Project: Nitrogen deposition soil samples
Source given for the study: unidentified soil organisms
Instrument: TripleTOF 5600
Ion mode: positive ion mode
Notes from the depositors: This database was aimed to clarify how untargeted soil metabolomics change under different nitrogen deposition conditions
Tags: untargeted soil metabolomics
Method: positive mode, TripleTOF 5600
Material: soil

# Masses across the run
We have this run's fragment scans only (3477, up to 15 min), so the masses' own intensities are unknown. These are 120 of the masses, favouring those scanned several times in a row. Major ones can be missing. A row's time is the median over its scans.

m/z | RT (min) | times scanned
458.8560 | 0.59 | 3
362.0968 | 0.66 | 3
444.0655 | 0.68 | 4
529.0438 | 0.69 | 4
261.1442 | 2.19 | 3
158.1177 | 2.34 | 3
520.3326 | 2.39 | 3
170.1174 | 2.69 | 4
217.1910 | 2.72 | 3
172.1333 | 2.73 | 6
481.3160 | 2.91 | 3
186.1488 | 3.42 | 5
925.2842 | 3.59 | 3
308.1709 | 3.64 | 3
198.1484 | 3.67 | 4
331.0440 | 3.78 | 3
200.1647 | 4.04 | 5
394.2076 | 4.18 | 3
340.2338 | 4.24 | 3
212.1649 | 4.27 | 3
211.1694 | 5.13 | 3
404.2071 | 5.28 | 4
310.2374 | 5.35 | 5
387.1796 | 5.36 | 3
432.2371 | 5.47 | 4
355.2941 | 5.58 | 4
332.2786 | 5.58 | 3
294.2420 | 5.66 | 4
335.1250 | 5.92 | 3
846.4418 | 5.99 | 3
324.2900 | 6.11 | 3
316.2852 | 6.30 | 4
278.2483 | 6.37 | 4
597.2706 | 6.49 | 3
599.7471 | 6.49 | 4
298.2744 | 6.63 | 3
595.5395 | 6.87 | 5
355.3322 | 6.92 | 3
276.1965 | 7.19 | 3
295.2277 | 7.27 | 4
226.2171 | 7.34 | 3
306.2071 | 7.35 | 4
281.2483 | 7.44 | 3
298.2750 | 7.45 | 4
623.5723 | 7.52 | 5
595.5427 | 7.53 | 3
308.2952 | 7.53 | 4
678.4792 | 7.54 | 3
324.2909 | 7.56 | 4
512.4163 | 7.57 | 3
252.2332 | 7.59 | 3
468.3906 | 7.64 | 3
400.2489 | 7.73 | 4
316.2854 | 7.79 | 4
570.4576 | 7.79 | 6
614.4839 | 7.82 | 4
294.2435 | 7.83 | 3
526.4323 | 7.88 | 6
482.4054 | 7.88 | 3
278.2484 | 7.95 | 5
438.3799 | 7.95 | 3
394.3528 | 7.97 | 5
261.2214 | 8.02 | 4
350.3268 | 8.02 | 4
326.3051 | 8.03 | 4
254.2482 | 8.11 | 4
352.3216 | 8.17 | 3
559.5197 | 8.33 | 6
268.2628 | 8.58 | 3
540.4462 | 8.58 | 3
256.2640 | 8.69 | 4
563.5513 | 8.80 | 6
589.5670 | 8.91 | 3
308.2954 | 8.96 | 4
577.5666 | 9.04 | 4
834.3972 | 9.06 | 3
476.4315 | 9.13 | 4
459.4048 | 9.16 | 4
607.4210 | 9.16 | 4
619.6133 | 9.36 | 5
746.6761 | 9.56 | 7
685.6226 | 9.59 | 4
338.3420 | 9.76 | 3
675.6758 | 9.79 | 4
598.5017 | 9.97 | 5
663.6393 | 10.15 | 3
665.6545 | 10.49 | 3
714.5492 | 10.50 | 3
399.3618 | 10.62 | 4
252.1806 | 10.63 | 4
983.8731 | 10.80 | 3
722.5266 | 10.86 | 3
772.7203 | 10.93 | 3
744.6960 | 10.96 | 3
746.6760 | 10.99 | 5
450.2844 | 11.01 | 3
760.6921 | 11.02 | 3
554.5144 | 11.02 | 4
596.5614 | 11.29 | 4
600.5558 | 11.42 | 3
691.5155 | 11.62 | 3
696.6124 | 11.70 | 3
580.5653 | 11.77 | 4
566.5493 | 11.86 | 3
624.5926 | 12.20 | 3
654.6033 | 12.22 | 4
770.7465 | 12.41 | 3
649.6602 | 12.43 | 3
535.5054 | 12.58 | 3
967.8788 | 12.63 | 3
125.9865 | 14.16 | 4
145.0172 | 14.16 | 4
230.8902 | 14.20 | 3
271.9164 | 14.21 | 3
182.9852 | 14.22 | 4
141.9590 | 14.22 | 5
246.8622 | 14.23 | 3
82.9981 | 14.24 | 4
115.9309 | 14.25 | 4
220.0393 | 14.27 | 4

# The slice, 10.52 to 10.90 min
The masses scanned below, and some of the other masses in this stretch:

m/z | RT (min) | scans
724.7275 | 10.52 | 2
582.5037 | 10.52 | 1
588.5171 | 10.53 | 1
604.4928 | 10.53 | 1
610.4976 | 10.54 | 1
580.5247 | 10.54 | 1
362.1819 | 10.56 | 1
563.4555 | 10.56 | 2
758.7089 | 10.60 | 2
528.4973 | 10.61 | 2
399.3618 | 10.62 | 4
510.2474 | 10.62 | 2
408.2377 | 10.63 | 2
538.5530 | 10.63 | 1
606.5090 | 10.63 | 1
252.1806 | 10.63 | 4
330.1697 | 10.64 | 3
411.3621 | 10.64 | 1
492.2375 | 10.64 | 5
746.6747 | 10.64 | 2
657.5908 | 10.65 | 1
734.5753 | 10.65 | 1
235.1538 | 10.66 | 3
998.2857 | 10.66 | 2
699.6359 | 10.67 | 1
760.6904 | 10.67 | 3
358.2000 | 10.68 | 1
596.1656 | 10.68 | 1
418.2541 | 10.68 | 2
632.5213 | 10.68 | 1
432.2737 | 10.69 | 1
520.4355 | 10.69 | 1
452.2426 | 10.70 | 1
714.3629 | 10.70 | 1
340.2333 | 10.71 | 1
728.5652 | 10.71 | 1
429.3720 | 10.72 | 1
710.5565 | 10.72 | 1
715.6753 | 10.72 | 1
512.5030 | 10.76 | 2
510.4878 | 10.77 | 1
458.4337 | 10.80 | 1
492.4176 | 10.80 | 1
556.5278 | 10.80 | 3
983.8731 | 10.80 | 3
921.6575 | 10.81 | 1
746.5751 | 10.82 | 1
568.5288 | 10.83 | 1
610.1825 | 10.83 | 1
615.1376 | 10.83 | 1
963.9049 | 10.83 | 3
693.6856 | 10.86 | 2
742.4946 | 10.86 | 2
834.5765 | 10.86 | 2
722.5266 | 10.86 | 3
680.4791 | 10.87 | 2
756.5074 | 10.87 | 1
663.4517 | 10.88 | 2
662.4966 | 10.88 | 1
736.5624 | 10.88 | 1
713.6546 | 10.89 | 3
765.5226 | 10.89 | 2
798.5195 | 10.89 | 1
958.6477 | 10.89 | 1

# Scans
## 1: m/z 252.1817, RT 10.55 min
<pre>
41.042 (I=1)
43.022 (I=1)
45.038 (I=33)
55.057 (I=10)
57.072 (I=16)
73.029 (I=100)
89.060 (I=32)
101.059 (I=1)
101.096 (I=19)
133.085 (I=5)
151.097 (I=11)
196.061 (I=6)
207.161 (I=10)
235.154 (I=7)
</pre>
Tentatively 2-[2-(2-butoxyethoxy)ethoxy]ethyl formate, CCCCOCCOCCOCCOC=O (C11H22O5, [M+NH4]+). Likely class: Carboxylic acids and derivatives.
Candidates for C11H22O5 [M+NH4]+, with the chance of each:
2-[2-(2-butoxyethoxy)ethoxy]ethyl formate, CCCCOCCOCCOCCOC=O, p=0.52
not listed, p=0.48
Fragment ions:
73.029 C3H5O2+
89.060 C4H9O2+ loss of C7H17NO3
101.096 C6H13O+ loss of C5H13NO4
133.085 C6H13O3+ loss of C5H13NO2
151.097 C6H15O4+ loss of C5H11NO
207.161 C10H23O4+ loss of CH3NO
235.154 C11H23O5+ loss of NH3

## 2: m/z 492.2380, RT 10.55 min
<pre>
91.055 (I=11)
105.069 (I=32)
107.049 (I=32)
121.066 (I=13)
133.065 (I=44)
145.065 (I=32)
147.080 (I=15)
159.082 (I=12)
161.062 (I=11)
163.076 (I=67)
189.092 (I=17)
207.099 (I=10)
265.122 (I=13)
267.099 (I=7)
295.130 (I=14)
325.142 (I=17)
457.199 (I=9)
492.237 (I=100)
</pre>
Likely formula C29H30O6 ([M+NH4]+, ion C29H34NO6+).
Candidates for C29H30O6 [M+NH4]+, with the chance of each:
c1ccc(OCC2CO2)c(Cc2cccc(Cc3ccccc3OCC3CO3)c2OCC2CO2)c1, p=0.09
CC(c1ccc(OCC2CO2)cc1)(c1ccc(OCC2CO2)cc1)c1ccc(OCC2CO2)cc1, p=0.06
c1cc(OCC2CO2)ccc1Cc1ccc(Cc2ccc(OCC3CO3)cc2)c(OCC2CO2)c1, p=0.04
not listed, p=0.81
Fragment ions:
91.055 C7H7+
105.069 C8H9+
107.049 C7H7O+
121.066 C8H9O+
133.065 C9H9O+
145.065 C10H9O+
147.080 C10H11O+
159.082 C11H11O+
163.076 C10H11O2+
189.092 C12H13O2+
265.122 C18H17O2+
325.142 C20H21O4+ loss of C9H13NO2
457.199 C29H29O5+ loss of H2O + NH3
492.237 C29H34NO6+ precursor

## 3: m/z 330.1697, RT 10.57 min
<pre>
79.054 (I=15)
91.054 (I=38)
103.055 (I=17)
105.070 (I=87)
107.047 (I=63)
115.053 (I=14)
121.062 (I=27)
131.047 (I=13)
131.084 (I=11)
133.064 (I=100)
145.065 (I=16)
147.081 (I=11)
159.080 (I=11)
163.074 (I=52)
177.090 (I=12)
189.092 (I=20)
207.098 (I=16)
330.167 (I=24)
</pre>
Tentatively c1cc(OCC2CO2)ccc1Cc1ccc(OCC2CO2)cc1 or a related isomer (C19H20O4, [M+NH4]+). Likely class: Benzene and substituted derivatives.
Candidates for C19H20O4 [M+NH4]+, with the chance of each:
c1cc(OCC2CO2)ccc1Cc1ccc(OCC2CO2)cc1, p=0.30
c1ccc(OCC2CO2)c(Cc2ccccc2OCC2CO2)c1, p=0.12
c1ccc(OCC2CO2)c(Cc2ccc(OCC3CO3)cc2)c1, p=0.07
not listed, p=0.51
Fragment ions:
79.054 C6H7+
91.054 C7H7+
103.055 C8H7+
105.070 C8H9+
133.064 C9H9O+ loss of C10H15NO3
145.065 C10H9O+ loss of C9H15NO3
147.081 C10H11O+ loss of C9H13NO3
159.080 C11H11O+ loss of C8H13NO3
177.090 C11H13O2+ loss of C8H11NO2
189.092 C12H13O2+ loss of C7H11NO2
330.167 C19H24NO4+ precursor

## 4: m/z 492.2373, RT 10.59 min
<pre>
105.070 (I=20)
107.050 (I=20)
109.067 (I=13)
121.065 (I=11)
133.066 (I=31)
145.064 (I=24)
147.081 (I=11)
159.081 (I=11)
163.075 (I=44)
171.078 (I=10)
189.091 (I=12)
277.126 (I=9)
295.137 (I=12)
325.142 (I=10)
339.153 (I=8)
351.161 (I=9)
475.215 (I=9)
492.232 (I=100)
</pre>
No confident formula. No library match.

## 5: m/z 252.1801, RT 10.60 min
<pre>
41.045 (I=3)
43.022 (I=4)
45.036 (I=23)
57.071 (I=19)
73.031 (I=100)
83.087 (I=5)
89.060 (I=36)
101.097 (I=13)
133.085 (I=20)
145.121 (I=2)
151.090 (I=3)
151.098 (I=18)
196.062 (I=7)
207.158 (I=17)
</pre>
Ion formula C11H26NO5+; adduct and structure open. Likely class: Carboxylic acids and derivatives.
Fragment ions:
57.071 C4H9+ loss of C7H17NO5
83.087 C6H11+
89.060 C4H9O2+ loss of C7H17NO3
101.097 C6H13O+ loss of C5H13NO4
133.085 C6H13O3+ loss of C5H13NO2
207.158 C10H23O4+ loss of CH3NO

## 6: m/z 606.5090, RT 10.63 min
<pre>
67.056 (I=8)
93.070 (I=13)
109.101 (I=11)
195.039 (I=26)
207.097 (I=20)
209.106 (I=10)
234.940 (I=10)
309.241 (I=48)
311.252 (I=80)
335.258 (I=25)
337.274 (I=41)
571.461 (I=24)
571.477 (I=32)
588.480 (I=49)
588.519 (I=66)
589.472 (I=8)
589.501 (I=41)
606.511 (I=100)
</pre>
Ion formula C37H68NO5+; adduct and structure open.

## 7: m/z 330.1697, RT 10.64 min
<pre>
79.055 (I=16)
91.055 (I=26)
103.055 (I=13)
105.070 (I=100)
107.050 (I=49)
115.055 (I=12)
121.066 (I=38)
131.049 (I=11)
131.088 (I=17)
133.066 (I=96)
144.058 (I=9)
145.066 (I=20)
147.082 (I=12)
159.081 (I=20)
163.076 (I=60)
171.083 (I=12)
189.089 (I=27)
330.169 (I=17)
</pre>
Tentatively c1cc(OCC2CO2)ccc1Cc1ccc(OCC2CO2)cc1 or a related isomer (C19H20O4, [M+NH4]+). Likely class: Benzene and substituted derivatives.
Candidates for C19H20O4 [M+NH4]+, with the chance of each:
c1cc(OCC2CO2)ccc1Cc1ccc(OCC2CO2)cc1, p=0.30
c1ccc(OCC2CO2)c(Cc2ccccc2OCC2CO2)c1, p=0.12
c1ccc(OCC2CO2)c(Cc2ccc(OCC3CO3)cc2)c1, p=0.07
not listed, p=0.51
Fragment ions:
79.055 C6H7+
91.055 C7H7+
103.055 C8H7+
105.070 C8H9+
107.050 C7H7O+
115.055 C9H7+
121.066 C8H9O+
131.049 C9H7O+ loss of C10H17NO3
133.066 C9H9O+ loss of C10H15NO3
145.066 C10H9O+ loss of C9H15NO3
159.081 C11H11O+ loss of C8H13NO3
163.076 C10H11O2+ loss of C9H13NO2
330.169 C19H24NO4+ precursor

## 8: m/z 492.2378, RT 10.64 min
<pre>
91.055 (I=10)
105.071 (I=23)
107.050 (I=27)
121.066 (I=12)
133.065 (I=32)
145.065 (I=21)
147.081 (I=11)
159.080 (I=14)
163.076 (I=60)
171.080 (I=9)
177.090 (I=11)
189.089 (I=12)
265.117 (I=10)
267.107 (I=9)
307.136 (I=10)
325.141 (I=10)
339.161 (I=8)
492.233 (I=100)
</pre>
Fragments with one fitting formula: 91.055 C7H7+. Commonly read as 91.055 (benzyl or tropylium), though other structures fit. No confident formula. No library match.

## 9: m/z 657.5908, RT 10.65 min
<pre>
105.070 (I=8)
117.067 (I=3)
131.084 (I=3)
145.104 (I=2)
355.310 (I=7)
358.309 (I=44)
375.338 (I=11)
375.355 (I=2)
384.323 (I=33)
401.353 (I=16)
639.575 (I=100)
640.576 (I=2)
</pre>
Likely formula C42H76N2O3 ([M+H]+, ion C42H77N2O3+). Likely class: Fatty Acyls.
Fragment ions:
105.070 C8H9+
355.310 C24H39N2+
358.309 C24H40NO+
375.338 C24H43N2O+
384.323 C26H42NO+
401.353 C26H45N2O+

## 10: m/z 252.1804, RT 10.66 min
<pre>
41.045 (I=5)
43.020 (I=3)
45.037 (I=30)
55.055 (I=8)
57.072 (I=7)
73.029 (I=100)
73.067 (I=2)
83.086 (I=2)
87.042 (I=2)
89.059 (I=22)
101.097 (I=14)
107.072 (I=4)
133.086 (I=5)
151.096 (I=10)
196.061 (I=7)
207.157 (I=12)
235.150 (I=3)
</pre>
Tentatively 2-[2-(2-butoxyethoxy)ethoxy]ethyl formate, CCCCOCCOCCOCCOC=O (C11H22O5, [M+NH4]+). Likely class: Carboxylic acids and derivatives.
Candidates for C11H22O5 [M+NH4]+, with the chance of each:
2-[2-(2-butoxyethoxy)ethoxy]ethyl formate, CCCCOCCOCCOCCOC=O, p=0.52
not listed, p=0.48
Fragment ions:
55.055 C4H7+
73.029 C3H5O2+
89.059 C4H9O2+ loss of C7H17NO3
101.097 C6H13O+ loss of C5H13NO4
107.072 C4H11O3+ loss of C7H15NO2
133.086 C6H13O3+ loss of C5H13NO2
151.096 C6H15O4+ loss of C5H11NO
207.157 C10H23O4+ loss of CH3NO

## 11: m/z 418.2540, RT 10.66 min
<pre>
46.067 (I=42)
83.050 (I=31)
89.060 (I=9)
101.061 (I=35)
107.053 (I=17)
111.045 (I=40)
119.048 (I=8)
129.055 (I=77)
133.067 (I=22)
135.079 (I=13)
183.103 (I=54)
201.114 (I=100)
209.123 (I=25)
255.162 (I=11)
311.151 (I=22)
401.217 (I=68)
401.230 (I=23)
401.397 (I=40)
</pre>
Neutral losses: NH3 to 401.230. Formula candidates: C19H36N3O7+ 0.54. If C19H36N3O7+: assigned product ions: 401.230 C19H33N2O7+, 311.151 C16H23O6+, 201.114 C10H17O4+, 183.103 C10H15O3+, 133.067 C9H9O+, 129.055 C6H9O3+, 119.048 C8H7O+, 111.045 C6H7O2+, 101.061 C5H9O2+, 89.060 C4H9O2+, 83.050 C5H7O+. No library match.

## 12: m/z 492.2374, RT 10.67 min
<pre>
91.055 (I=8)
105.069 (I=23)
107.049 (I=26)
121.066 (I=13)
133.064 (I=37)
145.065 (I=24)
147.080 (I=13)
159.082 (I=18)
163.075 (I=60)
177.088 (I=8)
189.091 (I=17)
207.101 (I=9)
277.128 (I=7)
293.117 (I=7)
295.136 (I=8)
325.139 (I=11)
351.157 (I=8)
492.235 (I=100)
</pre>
Likely formula C29H30O6 ([M+NH4]+, ion C29H34NO6+).
Candidates for C29H30O6 [M+NH4]+, with the chance of each:
c1ccc(OCC2CO2)c(Cc2cccc(Cc3ccccc3OCC3CO3)c2OCC2CO2)c1, p=0.09
CC(c1ccc(OCC2CO2)cc1)(c1ccc(OCC2CO2)cc1)c1ccc(OCC2CO2)cc1, p=0.06
c1cc(OCC2CO2)ccc1Cc1ccc(Cc2ccc(OCC3CO3)cc2)c(OCC2CO2)c1, p=0.04
not listed, p=0.81
Fragment ions:
91.055 C7H7+
105.069 C8H9+
107.049 C7H7O+
121.066 C8H9O+
133.064 C9H9O+
145.065 C10H9O+
147.080 C10H11O+
159.082 C11H11O+
163.075 C10H11O2+
189.091 C12H13O2+
207.101 C12H15O3+
293.117 C19H17O3+ loss of C10H17NO3
351.157 C22H23O4+ loss of C7H11NO2
492.235 C29H34NO6+ precursor

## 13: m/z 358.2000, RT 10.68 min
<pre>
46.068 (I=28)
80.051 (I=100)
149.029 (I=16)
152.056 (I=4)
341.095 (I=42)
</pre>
Ion formula probably C21H28NO4+.
Fragment ions:
80.051 C5H6N+

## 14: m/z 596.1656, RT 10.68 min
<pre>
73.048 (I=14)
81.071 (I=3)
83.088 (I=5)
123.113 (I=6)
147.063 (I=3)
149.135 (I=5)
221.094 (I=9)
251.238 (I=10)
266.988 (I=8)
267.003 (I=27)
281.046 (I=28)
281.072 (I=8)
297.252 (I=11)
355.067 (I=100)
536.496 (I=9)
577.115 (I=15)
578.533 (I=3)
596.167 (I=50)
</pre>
Likely siloxane background ion. A better scan would help confirm this.

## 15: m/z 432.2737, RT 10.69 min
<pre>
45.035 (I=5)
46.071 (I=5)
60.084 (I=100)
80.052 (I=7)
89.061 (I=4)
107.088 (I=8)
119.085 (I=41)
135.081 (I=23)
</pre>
Ion formula probably C25H38NO5+. Another ion of the same compound would help confirm this.

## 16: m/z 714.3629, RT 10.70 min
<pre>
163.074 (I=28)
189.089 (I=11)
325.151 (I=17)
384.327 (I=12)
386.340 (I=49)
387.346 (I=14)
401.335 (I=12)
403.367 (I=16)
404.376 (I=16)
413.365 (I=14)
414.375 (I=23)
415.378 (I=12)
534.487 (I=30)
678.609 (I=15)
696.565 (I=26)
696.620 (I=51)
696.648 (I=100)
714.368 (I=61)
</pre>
No confident formula. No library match.

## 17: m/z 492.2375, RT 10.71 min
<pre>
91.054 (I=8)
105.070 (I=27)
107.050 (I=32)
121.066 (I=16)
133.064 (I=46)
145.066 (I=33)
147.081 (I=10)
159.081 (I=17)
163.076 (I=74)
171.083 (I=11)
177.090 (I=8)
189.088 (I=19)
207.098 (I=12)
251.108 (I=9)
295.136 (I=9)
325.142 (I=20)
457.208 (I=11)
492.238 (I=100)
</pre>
Likely formula C29H30O6 ([M+NH4]+, ion C29H34NO6+).
Candidates for C29H30O6 [M+NH4]+, with the chance of each:
c1ccc(OCC2CO2)c(Cc2cccc(Cc3ccccc3OCC3CO3)c2OCC2CO2)c1, p=0.09
CC(c1ccc(OCC2CO2)cc1)(c1ccc(OCC2CO2)cc1)c1ccc(OCC2CO2)cc1, p=0.06
c1cc(OCC2CO2)ccc1Cc1ccc(Cc2ccc(OCC3CO3)cc2)c(OCC2CO2)c1, p=0.04
not listed, p=0.81
Fragment ions:
91.054 C7H7+
105.070 C8H9+
107.050 C7H7O+
121.066 C8H9O+
133.064 C9H9O+
145.066 C10H9O+
147.081 C10H11O+
159.081 C11H11O+
163.076 C10H11O2+
177.090 C11H13O2+
251.108 C17H15O2+
325.142 C20H21O4+ loss of C9H13NO2
492.238 C29H34NO6+ precursor

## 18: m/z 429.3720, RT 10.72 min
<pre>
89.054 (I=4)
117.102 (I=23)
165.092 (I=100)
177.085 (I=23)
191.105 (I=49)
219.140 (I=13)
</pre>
Ion formula C29H49O2+; adduct and structure open. Likely class: Prenol lipids. A better scan would help confirm this.
Candidates, with the chance of each:
Cc1c(C)c2c(c(C)c1O)CCC(C)(C=CCC(C)CCCC(C)CCCC(C)C)O2 as [M+H]+, p=0.13
Cc1c(C)c2c(c(C)c1O)CCC(C)(CCCC(C)CCCC(C)CCCC(C)(C)O)O2 as [M+H-H2O]+, p=0.05
Cc1c(C)c2c(c(C)c1O)CCC(C)(CCCC(C)CC(O)CC(C)CCCC(C)C)O2 as [M+H-H2O]+, p=0.03
not listed, p=0.79
Fragment ions:
165.092 C10H13O2+
191.105 C12H15O2+
219.140 C14H19O2+

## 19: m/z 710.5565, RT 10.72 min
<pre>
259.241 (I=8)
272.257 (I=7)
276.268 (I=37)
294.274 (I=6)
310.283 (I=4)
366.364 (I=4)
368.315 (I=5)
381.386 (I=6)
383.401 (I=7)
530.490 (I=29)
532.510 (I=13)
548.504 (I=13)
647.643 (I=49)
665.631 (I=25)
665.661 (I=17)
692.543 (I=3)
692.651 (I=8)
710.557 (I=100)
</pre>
Ion formula C41H76NO8+; adduct and structure open.

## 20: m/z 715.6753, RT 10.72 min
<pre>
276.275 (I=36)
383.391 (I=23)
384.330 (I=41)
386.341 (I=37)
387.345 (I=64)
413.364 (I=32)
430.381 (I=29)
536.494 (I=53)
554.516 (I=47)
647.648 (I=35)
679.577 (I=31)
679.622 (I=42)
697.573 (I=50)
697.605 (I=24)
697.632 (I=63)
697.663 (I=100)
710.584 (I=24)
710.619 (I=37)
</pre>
Ion formula probably C44H88N2NaO3+. Another ion of the same compound would help confirm this.
Fragment ions:
383.391 C25H51O2+
697.663 C44H86N2NaO2+ loss of H2O

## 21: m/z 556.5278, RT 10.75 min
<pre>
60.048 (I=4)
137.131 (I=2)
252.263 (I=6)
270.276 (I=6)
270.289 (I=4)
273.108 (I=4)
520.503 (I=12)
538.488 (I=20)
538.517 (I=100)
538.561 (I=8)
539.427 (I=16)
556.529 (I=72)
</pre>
Ion formula probably C34H70NO4+.
Fragment ions:
538.517 C34H68NO3+ loss of H2O
556.529 C34H70NO4+ precursor

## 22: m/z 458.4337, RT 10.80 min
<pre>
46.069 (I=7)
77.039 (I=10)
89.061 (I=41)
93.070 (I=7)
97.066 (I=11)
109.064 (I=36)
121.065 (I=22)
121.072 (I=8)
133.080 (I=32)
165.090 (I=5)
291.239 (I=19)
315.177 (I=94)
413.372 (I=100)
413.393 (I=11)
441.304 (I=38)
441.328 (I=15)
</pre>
Fragments with one fitting formula: 97.066 C6H9O+, 89.061 C4H9O2+. Commonly read as 89.061 (polyethylene glycol unit), though other structures fit. No confident formula. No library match.

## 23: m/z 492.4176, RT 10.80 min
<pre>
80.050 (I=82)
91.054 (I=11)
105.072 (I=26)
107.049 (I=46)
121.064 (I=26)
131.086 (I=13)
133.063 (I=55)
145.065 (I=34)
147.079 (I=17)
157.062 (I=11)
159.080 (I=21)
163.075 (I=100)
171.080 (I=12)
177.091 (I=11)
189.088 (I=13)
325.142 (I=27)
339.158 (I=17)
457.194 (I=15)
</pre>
Fragments with one fitting formula: 131.086 C10H11+, 80.050 C5H6N+. No confident formula. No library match.

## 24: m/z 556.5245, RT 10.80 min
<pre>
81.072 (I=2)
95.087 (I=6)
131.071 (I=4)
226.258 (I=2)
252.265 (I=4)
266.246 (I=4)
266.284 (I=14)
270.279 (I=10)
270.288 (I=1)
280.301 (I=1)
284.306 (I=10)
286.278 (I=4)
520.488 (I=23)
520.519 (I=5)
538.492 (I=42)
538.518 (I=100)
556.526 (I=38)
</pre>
Probably Cer 34:0;O3, C34H69NO4, as [M+H]+. A better scan would help confirm this.
Fragment ions:
95.087 C7H11+
266.284 C18H36N+
270.279 C17H36NO+
538.518 C34H68NO3+ loss of H2O
556.526 C34H70NO4+ precursor

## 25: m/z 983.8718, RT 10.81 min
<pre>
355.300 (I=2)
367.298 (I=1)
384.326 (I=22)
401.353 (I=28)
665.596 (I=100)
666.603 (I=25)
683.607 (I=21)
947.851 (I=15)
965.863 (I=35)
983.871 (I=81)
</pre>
Neutral losses: H2O to 965.863, 2 H2O to 947.851. No confident formula. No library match.

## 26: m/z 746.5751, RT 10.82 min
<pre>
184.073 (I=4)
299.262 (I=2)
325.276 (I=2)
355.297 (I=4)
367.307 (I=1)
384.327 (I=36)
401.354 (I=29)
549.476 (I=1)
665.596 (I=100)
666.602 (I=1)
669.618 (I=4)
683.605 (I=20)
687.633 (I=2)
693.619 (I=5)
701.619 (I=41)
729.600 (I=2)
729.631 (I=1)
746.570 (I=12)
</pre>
A weak lead: PC 33:1, C41H80NO8P, [M+H]+. A better scan would help confirm this.
Fragment ions:
384.327 C26H42NO+
746.570 C41H81NO8P+ precursor

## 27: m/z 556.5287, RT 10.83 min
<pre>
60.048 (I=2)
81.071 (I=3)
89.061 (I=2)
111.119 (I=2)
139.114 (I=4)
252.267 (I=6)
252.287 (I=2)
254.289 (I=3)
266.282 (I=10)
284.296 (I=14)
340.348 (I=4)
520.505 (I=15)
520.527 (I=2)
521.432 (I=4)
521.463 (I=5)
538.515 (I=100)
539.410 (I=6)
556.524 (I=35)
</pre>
Probably Cer 34:0;O3, C34H69NO4, as [M+H]+.
Fragment ions:
252.267 C17H34N+
266.282 C18H36N+
284.296 C18H38NO+
520.505 C34H66NO2+ loss of 2 H2O
538.515 C34H68NO3+ loss of H2O
556.524 C34H70NO4+ precursor

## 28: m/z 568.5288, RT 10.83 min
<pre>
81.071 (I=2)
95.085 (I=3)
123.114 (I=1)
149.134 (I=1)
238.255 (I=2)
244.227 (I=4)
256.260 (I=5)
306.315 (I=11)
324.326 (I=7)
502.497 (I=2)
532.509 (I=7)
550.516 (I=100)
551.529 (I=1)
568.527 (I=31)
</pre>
A weak lead: Cer 35:1;O3, C35H69NO4, [M+H]+.
Fragment ions:
306.315 C21H40N+
324.326 C21H42NO+
532.509 C35H66NO2+ loss of 2 H2O
550.516 C35H68NO3+ loss of H2O
568.527 C35H70NO4+ precursor

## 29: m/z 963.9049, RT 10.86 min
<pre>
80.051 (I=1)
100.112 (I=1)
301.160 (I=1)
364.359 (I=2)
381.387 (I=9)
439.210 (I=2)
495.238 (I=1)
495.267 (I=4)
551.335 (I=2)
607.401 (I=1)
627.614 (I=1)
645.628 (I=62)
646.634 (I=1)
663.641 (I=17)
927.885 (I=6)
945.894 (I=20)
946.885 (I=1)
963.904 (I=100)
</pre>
Neutral losses: H2O to 945.894, 2 H2O to 927.885. No confident formula. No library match.

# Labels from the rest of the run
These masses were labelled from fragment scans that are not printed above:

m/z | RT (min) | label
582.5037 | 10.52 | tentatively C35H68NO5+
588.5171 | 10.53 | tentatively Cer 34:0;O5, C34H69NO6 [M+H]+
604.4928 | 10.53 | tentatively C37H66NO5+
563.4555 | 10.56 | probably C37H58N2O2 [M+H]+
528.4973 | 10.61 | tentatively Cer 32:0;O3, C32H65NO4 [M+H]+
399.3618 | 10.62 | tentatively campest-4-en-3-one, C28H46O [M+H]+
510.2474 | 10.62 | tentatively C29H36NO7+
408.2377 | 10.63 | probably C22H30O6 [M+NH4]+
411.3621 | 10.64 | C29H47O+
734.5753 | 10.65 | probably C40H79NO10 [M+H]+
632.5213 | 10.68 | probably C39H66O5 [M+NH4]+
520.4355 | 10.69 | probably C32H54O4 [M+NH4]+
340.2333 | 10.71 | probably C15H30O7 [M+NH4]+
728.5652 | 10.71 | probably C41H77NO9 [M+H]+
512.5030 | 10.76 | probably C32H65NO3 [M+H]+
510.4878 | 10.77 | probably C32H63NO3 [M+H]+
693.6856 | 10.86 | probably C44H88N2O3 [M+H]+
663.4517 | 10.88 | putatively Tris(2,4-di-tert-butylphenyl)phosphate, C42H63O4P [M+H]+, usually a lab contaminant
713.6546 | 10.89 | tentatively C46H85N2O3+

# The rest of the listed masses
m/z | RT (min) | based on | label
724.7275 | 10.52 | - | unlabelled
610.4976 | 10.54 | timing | probably [M+Na]+ of the molecule that gives 588.5171 (tentatively Cer 34:0;O5)
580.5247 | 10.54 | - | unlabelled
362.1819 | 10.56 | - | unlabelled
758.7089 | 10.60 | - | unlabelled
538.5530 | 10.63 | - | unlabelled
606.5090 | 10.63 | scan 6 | probably C37H68NO5+
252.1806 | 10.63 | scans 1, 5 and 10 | tentatively 2-[2-(2-butoxyethoxy)ethoxy]ethyl formate, C11H22O5 [M+NH4]+, usually a lab contaminant
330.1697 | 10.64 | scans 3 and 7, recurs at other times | tentatively c1cc(OCC2CO2)ccc1Cc1ccc(OCC2CO2)cc1 or an isomer, C19H20O4 [M+NH4]+, usually a lab contaminant (perhaps background, or a peak's tail)
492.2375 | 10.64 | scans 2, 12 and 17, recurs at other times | probably C29H30O6 [M+NH4]+ (perhaps background, or a peak's tail)
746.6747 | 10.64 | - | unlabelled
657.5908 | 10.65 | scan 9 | probably C42H76N2O3 [M+H]+
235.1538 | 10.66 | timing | probably [M+H]+ of the molecule that gives 252.1806 (tentatively 2-[2-(2-butoxyethoxy)ethoxy]ethyl formate), usually a lab contaminant
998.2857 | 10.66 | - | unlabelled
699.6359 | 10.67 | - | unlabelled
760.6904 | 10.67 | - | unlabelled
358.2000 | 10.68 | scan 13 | tentatively C21H28NO4+
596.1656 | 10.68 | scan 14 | probably a siloxane background ion
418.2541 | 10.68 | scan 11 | unlabelled
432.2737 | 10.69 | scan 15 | tentatively C25H38NO5+
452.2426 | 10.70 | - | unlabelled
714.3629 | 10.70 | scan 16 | unlabelled
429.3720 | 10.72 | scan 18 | probably C29H49O2+
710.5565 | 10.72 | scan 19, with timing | probably [M+H-H2O]+ of the molecule that gives 728.5652 (C41H77NO9)
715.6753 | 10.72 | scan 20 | tentatively C44H88N2NaO3+
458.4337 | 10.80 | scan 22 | unlabelled
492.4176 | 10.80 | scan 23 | unlabelled
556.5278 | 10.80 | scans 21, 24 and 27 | likely Cer 34:0;O3, C34H69NO4 [M+H]+
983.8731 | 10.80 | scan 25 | unlabelled
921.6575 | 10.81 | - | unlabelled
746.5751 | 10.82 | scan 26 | tentatively PC 33:1, C41H80NO8P [M+H]+
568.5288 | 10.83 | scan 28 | tentatively Cer 35:1;O3, C35H69NO4 [M+H]+
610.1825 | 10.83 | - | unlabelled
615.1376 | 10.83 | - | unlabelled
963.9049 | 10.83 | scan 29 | unlabelled
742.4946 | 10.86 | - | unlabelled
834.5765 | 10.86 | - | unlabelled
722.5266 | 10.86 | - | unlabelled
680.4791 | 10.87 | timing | probably [M+NH4]+ of the molecule that gives 663.4517 (putatively Tris(2,4-di-tert-butylphenyl)phosphate), usually a lab contaminant
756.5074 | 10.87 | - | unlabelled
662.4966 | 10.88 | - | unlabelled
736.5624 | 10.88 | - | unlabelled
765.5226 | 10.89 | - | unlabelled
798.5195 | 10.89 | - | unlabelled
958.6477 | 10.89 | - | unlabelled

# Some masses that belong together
- At 10.53 min, 2 masses probably come from one molecule, tentatively Cer 34:0;O5 (C34H69NO6): 588.5171 [M+H]+ and 610.4976 [M+Na]+.
- At 10.63 min, 2 masses probably come from one molecule, tentatively 2-[2-(2-butoxyethoxy)ethoxy]ethyl formate (C11H22O5), usually a lab contaminant: 252.1806 [M+NH4]+ and 235.1538 [M+H]+.
- At 10.71 min, 2 masses probably come from one molecule, C41H77NO9: 728.5652 [M+H]+ and 710.5565 [M+H-H2O]+.
- At 10.88 min, 2 masses probably come from one molecule, putatively Tris(2,4-di-tert-butylphenyl)phosphate (C42H63O4P), usually a lab contaminant: 663.4517 [M+H]+ and 680.4791 [M+NH4]+.